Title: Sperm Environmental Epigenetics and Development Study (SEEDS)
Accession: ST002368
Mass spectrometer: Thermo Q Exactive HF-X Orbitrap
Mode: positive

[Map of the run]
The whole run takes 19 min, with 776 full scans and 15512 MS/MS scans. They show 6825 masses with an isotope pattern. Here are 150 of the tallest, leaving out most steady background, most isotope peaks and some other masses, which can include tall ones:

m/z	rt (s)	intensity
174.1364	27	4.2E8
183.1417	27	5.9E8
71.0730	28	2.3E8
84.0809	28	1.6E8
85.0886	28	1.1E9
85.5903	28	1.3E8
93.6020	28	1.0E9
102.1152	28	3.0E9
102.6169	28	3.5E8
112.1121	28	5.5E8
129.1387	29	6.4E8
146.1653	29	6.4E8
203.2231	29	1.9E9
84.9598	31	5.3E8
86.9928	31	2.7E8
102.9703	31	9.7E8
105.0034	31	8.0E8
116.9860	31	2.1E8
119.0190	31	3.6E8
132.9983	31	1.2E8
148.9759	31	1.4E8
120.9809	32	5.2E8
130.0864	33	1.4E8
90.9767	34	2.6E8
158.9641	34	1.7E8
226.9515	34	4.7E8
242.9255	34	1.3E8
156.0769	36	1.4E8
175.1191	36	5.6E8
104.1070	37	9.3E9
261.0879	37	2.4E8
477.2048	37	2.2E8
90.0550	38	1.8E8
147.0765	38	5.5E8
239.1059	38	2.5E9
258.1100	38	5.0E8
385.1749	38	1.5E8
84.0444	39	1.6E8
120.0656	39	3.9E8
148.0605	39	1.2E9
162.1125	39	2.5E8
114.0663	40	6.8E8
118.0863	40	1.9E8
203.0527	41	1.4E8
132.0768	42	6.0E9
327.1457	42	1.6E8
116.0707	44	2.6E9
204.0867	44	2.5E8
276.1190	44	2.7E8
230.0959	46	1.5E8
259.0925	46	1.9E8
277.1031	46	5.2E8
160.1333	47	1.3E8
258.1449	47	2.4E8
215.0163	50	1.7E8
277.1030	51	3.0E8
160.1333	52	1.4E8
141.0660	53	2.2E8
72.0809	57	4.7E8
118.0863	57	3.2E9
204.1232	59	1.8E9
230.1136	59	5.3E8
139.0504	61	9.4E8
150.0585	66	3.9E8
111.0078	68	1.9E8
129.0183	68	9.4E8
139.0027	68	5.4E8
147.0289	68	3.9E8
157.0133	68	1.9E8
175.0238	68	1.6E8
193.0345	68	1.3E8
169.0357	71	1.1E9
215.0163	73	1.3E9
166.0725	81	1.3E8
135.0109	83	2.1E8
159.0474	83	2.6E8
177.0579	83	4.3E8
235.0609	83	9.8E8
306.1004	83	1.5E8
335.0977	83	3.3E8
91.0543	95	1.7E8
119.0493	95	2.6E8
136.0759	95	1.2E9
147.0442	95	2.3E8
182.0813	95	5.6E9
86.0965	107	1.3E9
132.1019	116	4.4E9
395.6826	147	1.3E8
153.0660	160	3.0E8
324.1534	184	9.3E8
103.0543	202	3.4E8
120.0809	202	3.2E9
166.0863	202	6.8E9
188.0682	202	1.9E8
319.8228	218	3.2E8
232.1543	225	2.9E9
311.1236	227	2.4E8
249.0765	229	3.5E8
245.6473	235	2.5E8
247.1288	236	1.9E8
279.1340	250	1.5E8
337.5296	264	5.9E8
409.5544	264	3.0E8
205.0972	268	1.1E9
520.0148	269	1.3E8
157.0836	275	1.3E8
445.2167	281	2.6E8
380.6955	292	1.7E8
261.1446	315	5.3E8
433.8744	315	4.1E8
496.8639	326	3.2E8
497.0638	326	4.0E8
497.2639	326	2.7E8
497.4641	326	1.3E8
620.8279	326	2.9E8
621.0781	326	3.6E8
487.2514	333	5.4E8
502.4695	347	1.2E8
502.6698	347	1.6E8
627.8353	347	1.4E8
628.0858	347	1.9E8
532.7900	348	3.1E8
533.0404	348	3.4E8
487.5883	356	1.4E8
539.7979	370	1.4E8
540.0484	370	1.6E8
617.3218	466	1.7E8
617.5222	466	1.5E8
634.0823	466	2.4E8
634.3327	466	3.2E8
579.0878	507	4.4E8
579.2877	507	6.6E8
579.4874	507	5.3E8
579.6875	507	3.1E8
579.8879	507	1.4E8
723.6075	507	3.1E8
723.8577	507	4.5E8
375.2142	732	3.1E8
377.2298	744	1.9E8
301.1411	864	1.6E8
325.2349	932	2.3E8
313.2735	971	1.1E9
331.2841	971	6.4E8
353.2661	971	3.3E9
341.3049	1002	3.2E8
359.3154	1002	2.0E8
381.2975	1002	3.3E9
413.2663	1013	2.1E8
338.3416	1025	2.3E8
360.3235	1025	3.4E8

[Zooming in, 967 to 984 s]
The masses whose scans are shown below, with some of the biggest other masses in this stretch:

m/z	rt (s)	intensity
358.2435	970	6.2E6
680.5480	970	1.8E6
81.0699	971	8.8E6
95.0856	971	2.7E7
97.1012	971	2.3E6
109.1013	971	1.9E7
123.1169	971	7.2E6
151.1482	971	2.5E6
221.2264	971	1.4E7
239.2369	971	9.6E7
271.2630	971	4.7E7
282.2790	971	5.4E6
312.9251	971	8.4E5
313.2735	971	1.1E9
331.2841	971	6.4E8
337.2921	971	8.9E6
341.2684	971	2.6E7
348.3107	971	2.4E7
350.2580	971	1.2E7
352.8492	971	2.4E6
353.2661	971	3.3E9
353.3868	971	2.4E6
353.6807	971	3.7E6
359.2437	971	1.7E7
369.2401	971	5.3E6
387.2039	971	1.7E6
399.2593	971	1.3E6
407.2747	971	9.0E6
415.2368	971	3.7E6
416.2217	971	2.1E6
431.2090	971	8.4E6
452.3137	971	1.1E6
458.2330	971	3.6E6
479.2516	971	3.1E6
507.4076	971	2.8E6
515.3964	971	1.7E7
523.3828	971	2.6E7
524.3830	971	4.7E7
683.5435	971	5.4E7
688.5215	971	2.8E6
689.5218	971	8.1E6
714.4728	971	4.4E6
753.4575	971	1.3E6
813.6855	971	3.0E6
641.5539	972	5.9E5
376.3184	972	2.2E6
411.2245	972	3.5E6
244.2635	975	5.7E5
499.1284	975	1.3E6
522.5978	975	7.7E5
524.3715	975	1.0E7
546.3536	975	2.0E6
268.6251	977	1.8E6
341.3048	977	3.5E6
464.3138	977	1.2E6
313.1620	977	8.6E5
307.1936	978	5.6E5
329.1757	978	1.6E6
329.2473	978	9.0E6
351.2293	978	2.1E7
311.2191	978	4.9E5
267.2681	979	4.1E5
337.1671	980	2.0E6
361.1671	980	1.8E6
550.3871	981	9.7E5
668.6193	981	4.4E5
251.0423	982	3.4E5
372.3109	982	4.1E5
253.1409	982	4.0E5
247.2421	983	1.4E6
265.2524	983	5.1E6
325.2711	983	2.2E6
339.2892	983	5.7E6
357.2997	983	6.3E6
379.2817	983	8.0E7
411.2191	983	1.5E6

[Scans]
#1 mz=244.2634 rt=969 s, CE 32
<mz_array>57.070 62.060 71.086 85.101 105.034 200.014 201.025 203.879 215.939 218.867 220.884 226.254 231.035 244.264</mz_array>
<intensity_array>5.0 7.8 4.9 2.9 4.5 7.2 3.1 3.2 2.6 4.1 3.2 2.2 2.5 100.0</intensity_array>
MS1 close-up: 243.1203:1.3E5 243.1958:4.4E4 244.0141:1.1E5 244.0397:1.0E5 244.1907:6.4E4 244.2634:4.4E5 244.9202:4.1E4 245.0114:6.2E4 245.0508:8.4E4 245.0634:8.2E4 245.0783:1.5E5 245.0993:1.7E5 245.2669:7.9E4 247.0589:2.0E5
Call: Ion C15H34NO+, likely [M+H]+ of C15H33NO; structure open.

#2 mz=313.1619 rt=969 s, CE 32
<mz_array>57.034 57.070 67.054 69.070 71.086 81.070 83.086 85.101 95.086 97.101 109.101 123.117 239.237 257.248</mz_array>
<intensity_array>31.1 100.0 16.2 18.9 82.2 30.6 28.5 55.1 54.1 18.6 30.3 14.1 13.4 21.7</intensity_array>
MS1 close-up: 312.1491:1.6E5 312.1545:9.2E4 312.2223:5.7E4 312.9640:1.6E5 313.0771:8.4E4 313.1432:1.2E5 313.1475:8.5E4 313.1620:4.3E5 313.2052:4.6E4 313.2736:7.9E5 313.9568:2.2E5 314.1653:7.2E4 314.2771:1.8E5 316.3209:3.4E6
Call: Reads as siloxane background ion. A better scan would help confirm this. Confidence 0.93. The spectrum may be mixed.

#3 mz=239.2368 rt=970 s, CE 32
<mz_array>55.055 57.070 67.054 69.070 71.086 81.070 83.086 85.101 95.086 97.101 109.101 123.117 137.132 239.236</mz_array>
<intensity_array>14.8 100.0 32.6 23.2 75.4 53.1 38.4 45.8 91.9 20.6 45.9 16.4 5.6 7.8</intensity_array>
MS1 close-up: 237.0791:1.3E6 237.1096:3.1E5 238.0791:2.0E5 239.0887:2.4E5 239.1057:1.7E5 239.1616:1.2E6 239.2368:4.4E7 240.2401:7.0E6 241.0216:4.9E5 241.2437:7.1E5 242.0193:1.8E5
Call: The ion is C16H31O+. Confidence 1.00. Likely class: Fatty Acyls.
Fragment ions: m/z 239.236 C16H31O+ (precursor) | m/z 137.132 C10H17+ | m/z 123.117 C9H15+ | m/z 109.101 C8H13+ | m/z 97.101 C7H13+ | m/z 95.086 C7H11+ | m/z 85.101 C6H13+ | m/z 83.086 C6H11+ | m/z 81.070 C6H9+ | m/z 71.086 C5H11+ | m/z 69.070 C5H9+ | m/z 67.054 C5H7+ | m/z 57.070 C4H9+ | m/z 55.055 C4H7+

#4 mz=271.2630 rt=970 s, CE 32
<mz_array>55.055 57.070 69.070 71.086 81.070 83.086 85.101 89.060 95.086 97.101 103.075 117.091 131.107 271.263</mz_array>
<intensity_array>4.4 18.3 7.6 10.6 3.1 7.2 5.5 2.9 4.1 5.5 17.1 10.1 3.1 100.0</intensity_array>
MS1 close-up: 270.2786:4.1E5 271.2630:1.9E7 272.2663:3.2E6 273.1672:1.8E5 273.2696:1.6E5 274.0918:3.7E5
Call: Ion C17H35O2+, likely [M+H]+ of C17H34O2; structure open. Confidence 0.99. Likely class: Fatty Acyls.
Fragment ions: m/z 271.263 C17H35O2+ (precursor) | m/z 131.107 C7H15O2+ | m/z 117.091 C6H13O2+ | m/z 103.075 C5H11O2+ | m/z 97.101 C7H13+ | m/z 95.086 C7H11+ | m/z 85.101 C6H13+ | m/z 83.086 C6H11+ | m/z 81.070 C6H9+ | m/z 71.086 C5H11+ | m/z 69.070 C5H9+ | m/z 57.070 C4H9+ | m/z 55.055 C4H7+
Chance of each structure for C17H34O2 [M+H]+: Methyl hexadecanoate, CCCCCCCCCCCCCCCC(=O)OC: 0.38 | other: 0.62

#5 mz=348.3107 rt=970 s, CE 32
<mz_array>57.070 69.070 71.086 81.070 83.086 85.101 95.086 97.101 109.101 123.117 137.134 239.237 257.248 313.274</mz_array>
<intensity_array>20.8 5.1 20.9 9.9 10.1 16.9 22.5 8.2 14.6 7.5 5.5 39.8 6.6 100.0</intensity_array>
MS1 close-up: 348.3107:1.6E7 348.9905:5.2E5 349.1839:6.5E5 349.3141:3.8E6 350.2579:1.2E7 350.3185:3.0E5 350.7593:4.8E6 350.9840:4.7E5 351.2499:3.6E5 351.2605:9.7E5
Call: Tentative: MG 16:0 (C19H38O4, [M+NH4]+). Branching and the place of the chain on the backbone are not determined.
Fragment ions: m/z 313.274 C19H37O3+ (H2O + NH3 lost) | m/z 257.248 C16H33O2+ (C3H9NO2 lost) | m/z 239.237 C16H31O+ | m/z 137.134 C10H17+ | m/z 123.117 C9H15+ | m/z 109.101 C8H13+ | m/z 97.101 C7H13+ | m/z 95.086 C7H11+ | m/z 85.101 C6H13+ | m/z 83.086 C6H11+ | m/z 81.070 C6H9+ | m/z 71.086 C5H11+

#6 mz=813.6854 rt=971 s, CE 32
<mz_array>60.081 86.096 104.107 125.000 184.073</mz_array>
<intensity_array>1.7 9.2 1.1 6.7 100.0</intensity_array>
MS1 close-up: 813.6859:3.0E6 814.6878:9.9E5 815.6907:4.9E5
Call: Fragments are those of a sphingomyelin. Mass fits SM 42:2;O2, C47H93N2O6P, as [M+H]+.
Fragment ions: m/z 184.073 C5H15NO4P+ | m/z 125.000 C2H6O4P+ | m/z 86.096 C5H12N+

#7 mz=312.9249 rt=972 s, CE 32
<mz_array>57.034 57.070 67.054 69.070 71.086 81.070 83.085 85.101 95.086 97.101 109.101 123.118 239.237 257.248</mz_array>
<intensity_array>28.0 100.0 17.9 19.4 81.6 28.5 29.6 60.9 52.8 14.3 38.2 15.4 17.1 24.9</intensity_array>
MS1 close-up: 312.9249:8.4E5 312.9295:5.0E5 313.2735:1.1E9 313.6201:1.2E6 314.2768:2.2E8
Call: Small ions: 109.101 C8H13+, 97.101 C7H13+, 95.086 C7H11+, 85.101 C6H13+, 83.085 C6H11+, 81.070 C6H9+, 71.086 C5H11+, 69.070 C5H9+, 67.054 C5H7+, 57.070 C4H9+, 57.034 C3H5O+. No confident formula. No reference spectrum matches. The spectrum may be mixed.

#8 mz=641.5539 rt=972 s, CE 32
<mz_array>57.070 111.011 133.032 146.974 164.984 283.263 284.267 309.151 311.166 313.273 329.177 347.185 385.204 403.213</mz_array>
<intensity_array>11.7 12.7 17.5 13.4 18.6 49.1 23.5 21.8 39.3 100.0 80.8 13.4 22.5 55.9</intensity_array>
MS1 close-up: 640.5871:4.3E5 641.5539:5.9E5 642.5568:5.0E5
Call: Small ions: 57.070 C4H9+. No confident formula. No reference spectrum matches.

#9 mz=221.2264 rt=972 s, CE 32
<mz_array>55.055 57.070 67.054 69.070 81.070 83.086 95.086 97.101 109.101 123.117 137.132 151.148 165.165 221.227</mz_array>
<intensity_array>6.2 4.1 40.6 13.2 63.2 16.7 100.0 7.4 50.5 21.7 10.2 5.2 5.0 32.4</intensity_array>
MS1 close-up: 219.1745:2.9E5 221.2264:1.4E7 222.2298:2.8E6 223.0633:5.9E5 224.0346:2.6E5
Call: The ion is C16H29+. Confidence 1.00.
Fragment ions: m/z 221.227 C16H29+ (precursor) | m/z 165.165 C12H21+ (C4H8 lost) | m/z 151.148 C11H19+ (C5H10 lost) | m/z 137.132 C10H17+ (C6H12 lost) | m/z 123.117 C9H15+ (C7H14 lost) | m/z 109.101 C8H13+ | m/z 97.101 C7H13+ | m/z 95.086 C7H11+ | m/z 83.086 C6H11+ | m/z 81.070 C6H9+ | m/z 69.070 C5H9+ | m/z 67.054 C5H7+ | m/z 57.070 C4H9+ | m/z 55.055 C4H7+

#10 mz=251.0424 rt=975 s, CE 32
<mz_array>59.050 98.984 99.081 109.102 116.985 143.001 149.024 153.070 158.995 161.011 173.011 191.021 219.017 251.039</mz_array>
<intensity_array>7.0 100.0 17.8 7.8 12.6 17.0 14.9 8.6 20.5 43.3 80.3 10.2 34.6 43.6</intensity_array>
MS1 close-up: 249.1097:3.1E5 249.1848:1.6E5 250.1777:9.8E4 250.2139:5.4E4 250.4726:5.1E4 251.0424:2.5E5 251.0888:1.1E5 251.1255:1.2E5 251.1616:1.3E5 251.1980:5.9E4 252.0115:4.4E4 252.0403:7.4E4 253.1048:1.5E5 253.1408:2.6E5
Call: Reads as metal adduct ion. Confidence 0.53. The spectrum may be mixed.

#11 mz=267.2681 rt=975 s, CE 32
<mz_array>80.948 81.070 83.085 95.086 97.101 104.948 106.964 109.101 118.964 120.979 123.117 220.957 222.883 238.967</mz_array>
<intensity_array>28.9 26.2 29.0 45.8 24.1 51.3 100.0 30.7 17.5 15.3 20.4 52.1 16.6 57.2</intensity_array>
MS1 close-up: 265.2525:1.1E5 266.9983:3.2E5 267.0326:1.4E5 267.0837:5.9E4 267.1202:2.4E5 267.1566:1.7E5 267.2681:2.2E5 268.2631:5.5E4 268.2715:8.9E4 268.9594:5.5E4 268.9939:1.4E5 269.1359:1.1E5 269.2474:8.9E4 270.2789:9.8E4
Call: Ion formula probably C18H35O+. Much of the strong signal is not assigned to this ion. The spectrum may be mixed.

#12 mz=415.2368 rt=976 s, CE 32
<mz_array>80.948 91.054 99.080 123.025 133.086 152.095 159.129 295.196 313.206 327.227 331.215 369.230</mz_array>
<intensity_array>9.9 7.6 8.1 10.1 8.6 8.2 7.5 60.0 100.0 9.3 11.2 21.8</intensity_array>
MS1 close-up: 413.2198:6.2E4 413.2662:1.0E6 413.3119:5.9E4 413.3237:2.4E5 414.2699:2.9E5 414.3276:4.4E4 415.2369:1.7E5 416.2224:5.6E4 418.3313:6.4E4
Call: Neutral losses: CH2O2 to 369.230. Small ions: 133.086 C6H13O3+, 91.054 C7H7+. No confident formula. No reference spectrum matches.

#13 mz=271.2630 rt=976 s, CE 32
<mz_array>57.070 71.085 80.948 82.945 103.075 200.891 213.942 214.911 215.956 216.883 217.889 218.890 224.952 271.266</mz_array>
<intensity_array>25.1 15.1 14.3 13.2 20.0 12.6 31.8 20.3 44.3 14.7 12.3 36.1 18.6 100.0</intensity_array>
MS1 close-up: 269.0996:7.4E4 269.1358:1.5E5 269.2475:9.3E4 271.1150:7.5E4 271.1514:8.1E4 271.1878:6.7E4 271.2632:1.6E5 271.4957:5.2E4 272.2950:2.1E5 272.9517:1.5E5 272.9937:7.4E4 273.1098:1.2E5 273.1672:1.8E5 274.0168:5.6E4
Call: Small ions: 103.075 C5H11O2+, 71.085 C5H11+. No confident formula. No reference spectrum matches. The spectrum may be mixed.

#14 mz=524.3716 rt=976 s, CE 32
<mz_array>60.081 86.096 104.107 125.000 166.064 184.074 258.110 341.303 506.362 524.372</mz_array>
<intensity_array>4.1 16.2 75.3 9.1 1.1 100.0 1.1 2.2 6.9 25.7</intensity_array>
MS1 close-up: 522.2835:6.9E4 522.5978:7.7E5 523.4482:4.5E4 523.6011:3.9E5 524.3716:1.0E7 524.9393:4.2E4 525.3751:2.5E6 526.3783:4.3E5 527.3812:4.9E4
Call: lysophosphatidylcholine; LPC 18:0; C26H54NO7P; [M+H]+.
Fragment ions: m/z 524.372 C26H55NO7P+ (precursor) | m/z 506.362 C26H53NO6P+ (H2O lost) | m/z 184.074 C5H15NO4P+ | m/z 125.000 C2H6O4P+ | m/z 104.107 C5H14NO+ | m/z 86.096 C5H12N+ | m/z 60.081 C3H10N+

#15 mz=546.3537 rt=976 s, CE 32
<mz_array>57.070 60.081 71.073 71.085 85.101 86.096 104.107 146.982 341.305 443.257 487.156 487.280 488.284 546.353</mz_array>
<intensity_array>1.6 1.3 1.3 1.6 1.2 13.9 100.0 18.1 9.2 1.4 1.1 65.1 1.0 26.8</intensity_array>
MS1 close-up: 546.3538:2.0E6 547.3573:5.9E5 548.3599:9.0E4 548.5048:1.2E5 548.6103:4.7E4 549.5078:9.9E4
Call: Elutes with scan 14, and together they fit one molecule, C26H54NO7P, as [M+H]+ there and [M+Na]+ here. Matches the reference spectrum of LPC 18:0: C26H54NO7P, ion [M+Na]+. The spectrum gives chain length, not branching or attachment site. Belongs to lysophosphatidylcholine.
Fragment ions: m/z 546.353 C26H54NNaO7P+ (precursor) | m/z 487.280 C23H45NaO7P+ (C3H9N lost) | m/z 341.305 C21H41O3+ | m/z 146.982 C2H5NaO4P+ | m/z 104.107 C5H14NO+ | m/z 86.096 C5H12N+ | m/z 85.101 C6H13+

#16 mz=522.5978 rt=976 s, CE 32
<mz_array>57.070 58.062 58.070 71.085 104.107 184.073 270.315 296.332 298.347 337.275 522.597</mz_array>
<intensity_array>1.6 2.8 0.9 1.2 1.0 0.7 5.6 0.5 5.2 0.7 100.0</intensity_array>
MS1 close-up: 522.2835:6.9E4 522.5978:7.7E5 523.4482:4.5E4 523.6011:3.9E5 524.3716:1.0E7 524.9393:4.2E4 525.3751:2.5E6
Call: The ion is C36H76N+. Confidence 1.00. Likely class: Organonitrogen compounds.
Fragment ions: m/z 522.597 C36H76N+ (precursor) | m/z 298.347 C20H44N+ | m/z 296.332 C20H42N+ | m/z 270.315 C18H40N+ | m/z 71.085 C5H11+ | m/z 57.070 C4H9+

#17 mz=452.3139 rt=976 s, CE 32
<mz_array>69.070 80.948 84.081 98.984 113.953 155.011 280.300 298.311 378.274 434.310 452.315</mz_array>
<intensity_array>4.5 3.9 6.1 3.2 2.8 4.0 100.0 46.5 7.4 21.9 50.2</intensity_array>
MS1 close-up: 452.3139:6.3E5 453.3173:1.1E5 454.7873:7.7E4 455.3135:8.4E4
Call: C22H46NO6P, [M+H]+: LPE O-17:1 or an isomer (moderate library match). Compound class: ether lysophosphatidylethanolamine.
Fragment ions: m/z 452.315 C22H47NO6P+ (precursor) | m/z 298.311 C19H40NO+ | m/z 280.300 C19H38N+ | m/z 155.011 C3H8O5P+ | m/z 84.081 C5H10N+

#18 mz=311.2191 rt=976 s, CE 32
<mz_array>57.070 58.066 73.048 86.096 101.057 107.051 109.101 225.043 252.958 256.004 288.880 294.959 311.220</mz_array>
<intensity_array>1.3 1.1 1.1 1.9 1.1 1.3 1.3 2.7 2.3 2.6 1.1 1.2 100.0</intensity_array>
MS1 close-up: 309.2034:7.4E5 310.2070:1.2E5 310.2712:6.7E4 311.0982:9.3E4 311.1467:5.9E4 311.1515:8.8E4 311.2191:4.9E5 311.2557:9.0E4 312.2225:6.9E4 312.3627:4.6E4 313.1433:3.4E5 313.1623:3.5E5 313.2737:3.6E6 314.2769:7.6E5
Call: Reads as siloxane background ion. A better scan would help confirm this. Confidence 0.93.

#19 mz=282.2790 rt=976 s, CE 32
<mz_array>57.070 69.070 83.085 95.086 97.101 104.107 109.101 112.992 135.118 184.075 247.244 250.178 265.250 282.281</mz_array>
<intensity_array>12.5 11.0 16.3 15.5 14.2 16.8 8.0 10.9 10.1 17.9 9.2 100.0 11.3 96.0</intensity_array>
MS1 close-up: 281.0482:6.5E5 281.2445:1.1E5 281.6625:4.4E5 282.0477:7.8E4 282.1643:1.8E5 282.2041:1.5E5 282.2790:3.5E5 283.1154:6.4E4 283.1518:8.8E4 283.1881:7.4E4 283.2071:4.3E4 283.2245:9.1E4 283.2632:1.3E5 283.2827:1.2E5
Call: The ion is C18H36NO+. A better scan would help confirm this. The spectrum may be mixed.

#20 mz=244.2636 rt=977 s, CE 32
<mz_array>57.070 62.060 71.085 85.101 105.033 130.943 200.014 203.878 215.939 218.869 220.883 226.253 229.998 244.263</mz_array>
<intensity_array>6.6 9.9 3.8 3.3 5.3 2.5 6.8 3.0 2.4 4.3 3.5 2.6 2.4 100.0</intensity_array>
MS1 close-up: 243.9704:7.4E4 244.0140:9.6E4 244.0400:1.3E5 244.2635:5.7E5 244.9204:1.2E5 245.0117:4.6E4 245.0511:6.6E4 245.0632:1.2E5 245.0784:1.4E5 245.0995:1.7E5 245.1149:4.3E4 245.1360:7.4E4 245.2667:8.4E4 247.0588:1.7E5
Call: Ion C15H34NO+, likely [M+H]+ of C15H33NO; structure open.

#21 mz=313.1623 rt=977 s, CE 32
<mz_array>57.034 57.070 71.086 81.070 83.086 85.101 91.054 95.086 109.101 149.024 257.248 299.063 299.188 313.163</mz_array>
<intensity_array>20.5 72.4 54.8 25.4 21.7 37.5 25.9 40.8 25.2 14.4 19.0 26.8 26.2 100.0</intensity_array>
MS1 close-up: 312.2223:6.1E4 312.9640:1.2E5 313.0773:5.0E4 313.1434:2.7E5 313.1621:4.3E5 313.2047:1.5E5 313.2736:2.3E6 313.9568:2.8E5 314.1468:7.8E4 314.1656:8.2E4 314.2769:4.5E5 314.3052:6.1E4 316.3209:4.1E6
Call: Ion formula probably C14H26NaO6+. This spectrum alone may not be enough to confirm it. Confidence 0.74. The spectrum may be mixed.
Fragment ions: m/z 313.163 C14H26NaO6+ (precursor) | m/z 109.101 C8H13+ | m/z 95.086 C7H11+ | m/z 91.054 C7H7+ | m/z 85.101 C6H13+ | m/z 83.086 C6H11+ | m/z 81.070 C6H9+ | m/z 71.086 C5H11+ | m/z 57.070 C4H9+ | m/z 57.034 C3H5O+

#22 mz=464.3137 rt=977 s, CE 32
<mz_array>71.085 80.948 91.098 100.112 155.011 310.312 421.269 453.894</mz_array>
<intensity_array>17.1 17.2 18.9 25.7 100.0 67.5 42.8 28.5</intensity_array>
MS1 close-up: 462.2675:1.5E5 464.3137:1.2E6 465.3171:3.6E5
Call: The ion is C23H47NO6P+.

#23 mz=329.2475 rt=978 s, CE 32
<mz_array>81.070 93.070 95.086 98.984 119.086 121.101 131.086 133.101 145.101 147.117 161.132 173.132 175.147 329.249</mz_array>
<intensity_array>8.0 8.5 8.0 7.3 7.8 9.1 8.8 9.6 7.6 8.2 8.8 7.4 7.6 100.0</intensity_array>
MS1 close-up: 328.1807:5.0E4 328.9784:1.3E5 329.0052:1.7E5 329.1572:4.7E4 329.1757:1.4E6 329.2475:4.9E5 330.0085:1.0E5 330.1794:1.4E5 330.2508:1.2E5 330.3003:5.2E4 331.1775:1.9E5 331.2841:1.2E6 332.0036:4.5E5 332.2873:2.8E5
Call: The ion is C22H33O2+. Confidence 1.00.
Fragment ions: m/z 329.249 C22H33O2+ (precursor) | m/z 175.147 C13H19+ | m/z 173.132 C13H17+ | m/z 161.132 C12H17+ | m/z 147.117 C11H15+ | m/z 145.101 C11H13+ | m/z 133.101 C10H13+ | m/z 131.086 C10H11+ | m/z 121.101 C9H13+ | m/z 119.086 C9H11+ | m/z 95.086 C7H11+ | m/z 93.070 C7H9+ | m/z 81.070 C6H9+

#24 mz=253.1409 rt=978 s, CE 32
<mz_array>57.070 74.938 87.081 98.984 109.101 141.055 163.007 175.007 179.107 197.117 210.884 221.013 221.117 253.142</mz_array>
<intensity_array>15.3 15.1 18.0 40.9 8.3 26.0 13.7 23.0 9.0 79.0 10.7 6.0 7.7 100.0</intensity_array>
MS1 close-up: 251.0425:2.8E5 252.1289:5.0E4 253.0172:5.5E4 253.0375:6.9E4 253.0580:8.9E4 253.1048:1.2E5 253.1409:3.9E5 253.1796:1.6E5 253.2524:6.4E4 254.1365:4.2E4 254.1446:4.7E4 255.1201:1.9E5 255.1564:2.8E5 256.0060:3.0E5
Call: Ion formula probably C12H22NaO4+. Confidence 0.64. The spectrum may be mixed.
Fragment ions: m/z 253.142 C12H22NaO4+ (precursor) | m/z 197.117 C11H17O3+ | m/z 179.107 C11H15O2+ | m/z 141.055 C7H9O3+ | m/z 109.101 C8H13+ | m/z 87.081 C5H11O+ | m/z 57.070 C4H9+
Chance of each structure for C12H22O4 [M+Na]+: Dodecanedioic acid, O=C(O)CCCCCCCCCCC(=O)O: 0.40 | other: 0.60

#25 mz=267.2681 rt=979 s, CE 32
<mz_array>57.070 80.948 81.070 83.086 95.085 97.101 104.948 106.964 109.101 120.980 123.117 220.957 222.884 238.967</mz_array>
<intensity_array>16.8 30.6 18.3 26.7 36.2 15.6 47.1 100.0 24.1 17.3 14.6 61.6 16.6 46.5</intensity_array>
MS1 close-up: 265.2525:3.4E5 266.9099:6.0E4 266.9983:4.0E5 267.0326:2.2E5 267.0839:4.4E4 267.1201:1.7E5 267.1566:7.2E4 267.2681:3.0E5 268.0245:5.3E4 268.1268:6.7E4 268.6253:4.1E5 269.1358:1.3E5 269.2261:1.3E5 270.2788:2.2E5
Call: Ion formula probably C18H35O+. Much of the strong signal is not assigned to this ion. The spectrum may be mixed.

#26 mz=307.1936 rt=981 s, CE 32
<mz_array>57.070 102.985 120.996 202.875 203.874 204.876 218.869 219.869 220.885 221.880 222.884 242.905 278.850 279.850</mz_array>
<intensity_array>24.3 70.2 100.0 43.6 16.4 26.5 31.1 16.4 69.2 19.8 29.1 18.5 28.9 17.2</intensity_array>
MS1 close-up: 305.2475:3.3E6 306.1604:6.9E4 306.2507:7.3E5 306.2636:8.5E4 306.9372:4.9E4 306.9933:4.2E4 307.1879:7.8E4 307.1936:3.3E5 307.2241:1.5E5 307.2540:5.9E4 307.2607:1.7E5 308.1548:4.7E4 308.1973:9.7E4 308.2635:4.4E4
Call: Small ions: 57.070 C4H9+. No confident formula. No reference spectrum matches. The spectrum may be mixed.

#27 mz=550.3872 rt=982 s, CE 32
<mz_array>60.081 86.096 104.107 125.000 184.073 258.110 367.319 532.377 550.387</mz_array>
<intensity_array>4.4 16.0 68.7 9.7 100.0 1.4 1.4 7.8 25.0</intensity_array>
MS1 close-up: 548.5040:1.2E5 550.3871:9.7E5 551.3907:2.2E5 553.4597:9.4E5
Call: LPC 20:1, C28H56NO7P, [M+H]+; lysophosphatidylcholine by its class-specific fragments.
Fragment ions: m/z 550.387 C28H57NO7P+ (precursor) | m/z 532.377 C28H55NO6P+ (H2O lost) | m/z 184.073 C5H15NO4P+ | m/z 125.000 C2H6O4P+ | m/z 104.107 C5H14NO+ | m/z 86.096 C5H12N+ | m/z 60.081 C3H10N+

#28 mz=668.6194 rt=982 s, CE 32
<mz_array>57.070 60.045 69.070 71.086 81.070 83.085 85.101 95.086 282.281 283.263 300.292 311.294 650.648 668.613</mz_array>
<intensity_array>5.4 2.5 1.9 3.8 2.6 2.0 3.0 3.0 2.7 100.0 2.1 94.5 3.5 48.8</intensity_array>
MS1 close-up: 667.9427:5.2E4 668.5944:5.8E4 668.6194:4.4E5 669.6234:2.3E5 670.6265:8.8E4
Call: Ion formula probably C41H82NO5+.
Fragment ions: m/z 668.613 C41H82NO5+ (precursor) | m/z 311.294 C20H39O2+ | m/z 283.263 C18H35O2+ | m/z 57.070 C4H9+

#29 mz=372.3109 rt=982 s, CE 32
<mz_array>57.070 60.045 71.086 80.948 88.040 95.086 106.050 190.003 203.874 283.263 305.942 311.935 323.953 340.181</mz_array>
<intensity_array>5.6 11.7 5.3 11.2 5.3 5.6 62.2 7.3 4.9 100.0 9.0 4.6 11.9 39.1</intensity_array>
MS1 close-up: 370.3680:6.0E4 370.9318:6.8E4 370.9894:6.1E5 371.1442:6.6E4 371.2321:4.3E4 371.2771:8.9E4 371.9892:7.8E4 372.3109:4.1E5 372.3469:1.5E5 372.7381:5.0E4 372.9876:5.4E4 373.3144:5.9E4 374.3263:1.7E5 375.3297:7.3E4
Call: The ion is C21H42NO4+. Confidence 1.00. Likely class: Carboxylic acids and derivatives.
Fragment ions: m/z 283.263 C18H35O2+ (C3H7NO2 lost) | m/z 106.050 C3H8NO3+ | m/z 95.086 C7H11+ | m/z 88.040 C3H6NO2+ | m/z 71.086 C5H11+ | m/z 60.045 C2H6NO+ | m/z 57.070 C4H9+

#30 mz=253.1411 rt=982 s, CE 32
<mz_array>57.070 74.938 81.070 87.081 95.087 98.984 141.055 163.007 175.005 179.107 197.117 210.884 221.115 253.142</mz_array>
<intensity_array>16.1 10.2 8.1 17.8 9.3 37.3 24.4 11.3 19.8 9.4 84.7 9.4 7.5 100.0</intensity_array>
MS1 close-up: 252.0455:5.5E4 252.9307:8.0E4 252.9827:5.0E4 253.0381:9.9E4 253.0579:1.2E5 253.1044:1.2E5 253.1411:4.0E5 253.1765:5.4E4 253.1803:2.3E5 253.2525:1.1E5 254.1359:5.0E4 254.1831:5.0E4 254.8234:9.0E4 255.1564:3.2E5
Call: Ion formula probably C12H22NaO4+. Confidence 0.64. The spectrum may be mixed.
Fragment ions: m/z 253.142 C12H22NaO4+ (precursor) | m/z 221.115 C11H18NaO3+ (CH4O lost) | m/z 197.117 C11H17O3+ | m/z 179.107 C11H15O2+ | m/z 141.055 C7H9O3+ | m/z 95.087 C7H11+ | m/z 87.081 C5H11O+ | m/z 81.070 C6H9+ | m/z 57.070 C4H9+
Chance of each structure for C12H22O4 [M+Na]+: Dodecanedioic acid, O=C(O)CCCCCCCCCCC(=O)O: 0.40 | other: 0.60

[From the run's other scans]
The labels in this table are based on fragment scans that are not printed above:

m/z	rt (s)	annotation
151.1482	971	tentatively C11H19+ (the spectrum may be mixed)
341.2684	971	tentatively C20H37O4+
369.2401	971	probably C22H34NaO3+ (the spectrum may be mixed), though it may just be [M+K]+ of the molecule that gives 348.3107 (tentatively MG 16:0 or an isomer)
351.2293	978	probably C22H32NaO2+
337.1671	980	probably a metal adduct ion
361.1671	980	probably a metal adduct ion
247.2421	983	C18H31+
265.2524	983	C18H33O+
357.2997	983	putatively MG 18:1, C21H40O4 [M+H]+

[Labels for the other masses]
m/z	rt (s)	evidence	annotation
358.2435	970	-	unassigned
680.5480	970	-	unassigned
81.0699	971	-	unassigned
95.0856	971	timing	probably an in-source fragment of the molecule that gives 348.3107 (tentatively MG 16:0 or an isomer)
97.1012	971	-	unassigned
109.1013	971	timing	probably an in-source fragment of the molecule that gives 348.3107 (tentatively MG 16:0 or an isomer)
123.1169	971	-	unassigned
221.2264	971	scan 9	C16H29+
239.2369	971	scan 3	C16H31O+
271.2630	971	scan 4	probably C17H34O2 [M+H]+
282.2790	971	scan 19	probably C18H36NO+ (the spectrum may be mixed)
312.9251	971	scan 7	unassigned
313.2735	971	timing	probably [M+H-H2O]+ of the molecule that gives 348.3107 (tentatively MG 16:0 or an isomer)
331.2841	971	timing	probably [M+H]+ of the molecule that gives 348.3107 (tentatively MG 16:0 or an isomer)
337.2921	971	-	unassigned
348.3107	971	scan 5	tentatively MG 16:0 or an isomer, C19H38O4 [M+NH4]+
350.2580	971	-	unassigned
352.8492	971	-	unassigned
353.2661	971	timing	probably [M+Na]+ of the molecule that gives 348.3107 (tentatively MG 16:0 or an isomer)
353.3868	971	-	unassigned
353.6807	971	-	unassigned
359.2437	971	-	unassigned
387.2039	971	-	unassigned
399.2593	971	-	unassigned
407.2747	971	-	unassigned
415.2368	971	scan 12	unassigned
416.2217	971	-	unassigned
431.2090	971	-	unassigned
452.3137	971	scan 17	tentatively LPE O-17:1 or an isomer, C22H46NO6P [M+H]+
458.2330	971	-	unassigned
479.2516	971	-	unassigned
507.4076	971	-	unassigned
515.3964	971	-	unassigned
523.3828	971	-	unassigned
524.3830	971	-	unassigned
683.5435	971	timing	probably [2M+Na]+ of the molecule that gives 348.3107 (tentatively MG 16:0 or an isomer)
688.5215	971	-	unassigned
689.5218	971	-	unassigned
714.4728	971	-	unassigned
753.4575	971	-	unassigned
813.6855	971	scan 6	SM 42:2;O2, C47H93N2O6P [M+H]+
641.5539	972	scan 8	unassigned
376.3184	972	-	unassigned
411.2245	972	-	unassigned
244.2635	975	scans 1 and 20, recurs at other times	probably C15H33NO [M+H]+ (perhaps background, or a peak's tail)
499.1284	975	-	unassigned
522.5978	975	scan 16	C36H76N+
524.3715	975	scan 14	LPC 18:0, C26H54NO7P [M+H]+
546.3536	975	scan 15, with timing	probably [M+Na]+ of the molecule that gives 524.3715 (LPC 18:0)
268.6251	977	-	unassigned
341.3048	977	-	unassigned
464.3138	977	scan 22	probably C23H47NO6P+
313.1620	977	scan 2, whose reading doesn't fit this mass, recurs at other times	unassigned (perhaps background, or a peak's tail)
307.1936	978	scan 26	unassigned
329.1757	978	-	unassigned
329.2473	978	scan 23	C22H33O2+
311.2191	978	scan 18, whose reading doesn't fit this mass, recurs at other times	unassigned (perhaps background, or a peak's tail)
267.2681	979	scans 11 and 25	tentatively C18H35O+ (the spectrum may be mixed)
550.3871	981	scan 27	LPC 20:1, C28H56NO7P [M+H]+
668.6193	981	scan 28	tentatively C41H82NO5+
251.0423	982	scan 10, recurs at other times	probably a metal adduct ion (perhaps background, or a peak's tail)
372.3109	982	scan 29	C21H42NO4+
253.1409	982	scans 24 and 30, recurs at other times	tentatively C12H22NaO4+ (the spectrum may be mixed) (perhaps background, or a peak's tail)
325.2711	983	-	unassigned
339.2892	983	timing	probably [M+H-H2O]+ of the molecule that gives 357.2997 (putatively MG 18:1)
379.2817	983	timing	probably [M+Na]+ of the molecule that gives 357.2997 (putatively MG 18:1)
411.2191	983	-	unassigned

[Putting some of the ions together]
- At 971 s, 7 masses probably come from one molecule, tentatively MG 16:0 or an isomer (C19H38O4): 348.3107 [M+NH4]+, 331.2841 [M+H]+, 353.2661 [M+Na]+, 313.2735 [M+H-H2O]+, 683.5435 [2M+Na]+, 95.0856 fragment and 109.1013 fragment.
- At 975 s, 2 masses probably come from one molecule, LPC 18:0 (C26H54NO7P): 524.3715 [M+H]+ and 546.3536 [M+Na]+.
- At 983 s, 3 masses probably come from one molecule, putatively MG 18:1 (C21H40O4): 357.2997 [M+H]+, 379.2817 [M+Na]+ and 339.2892 [M+H-H2O]+.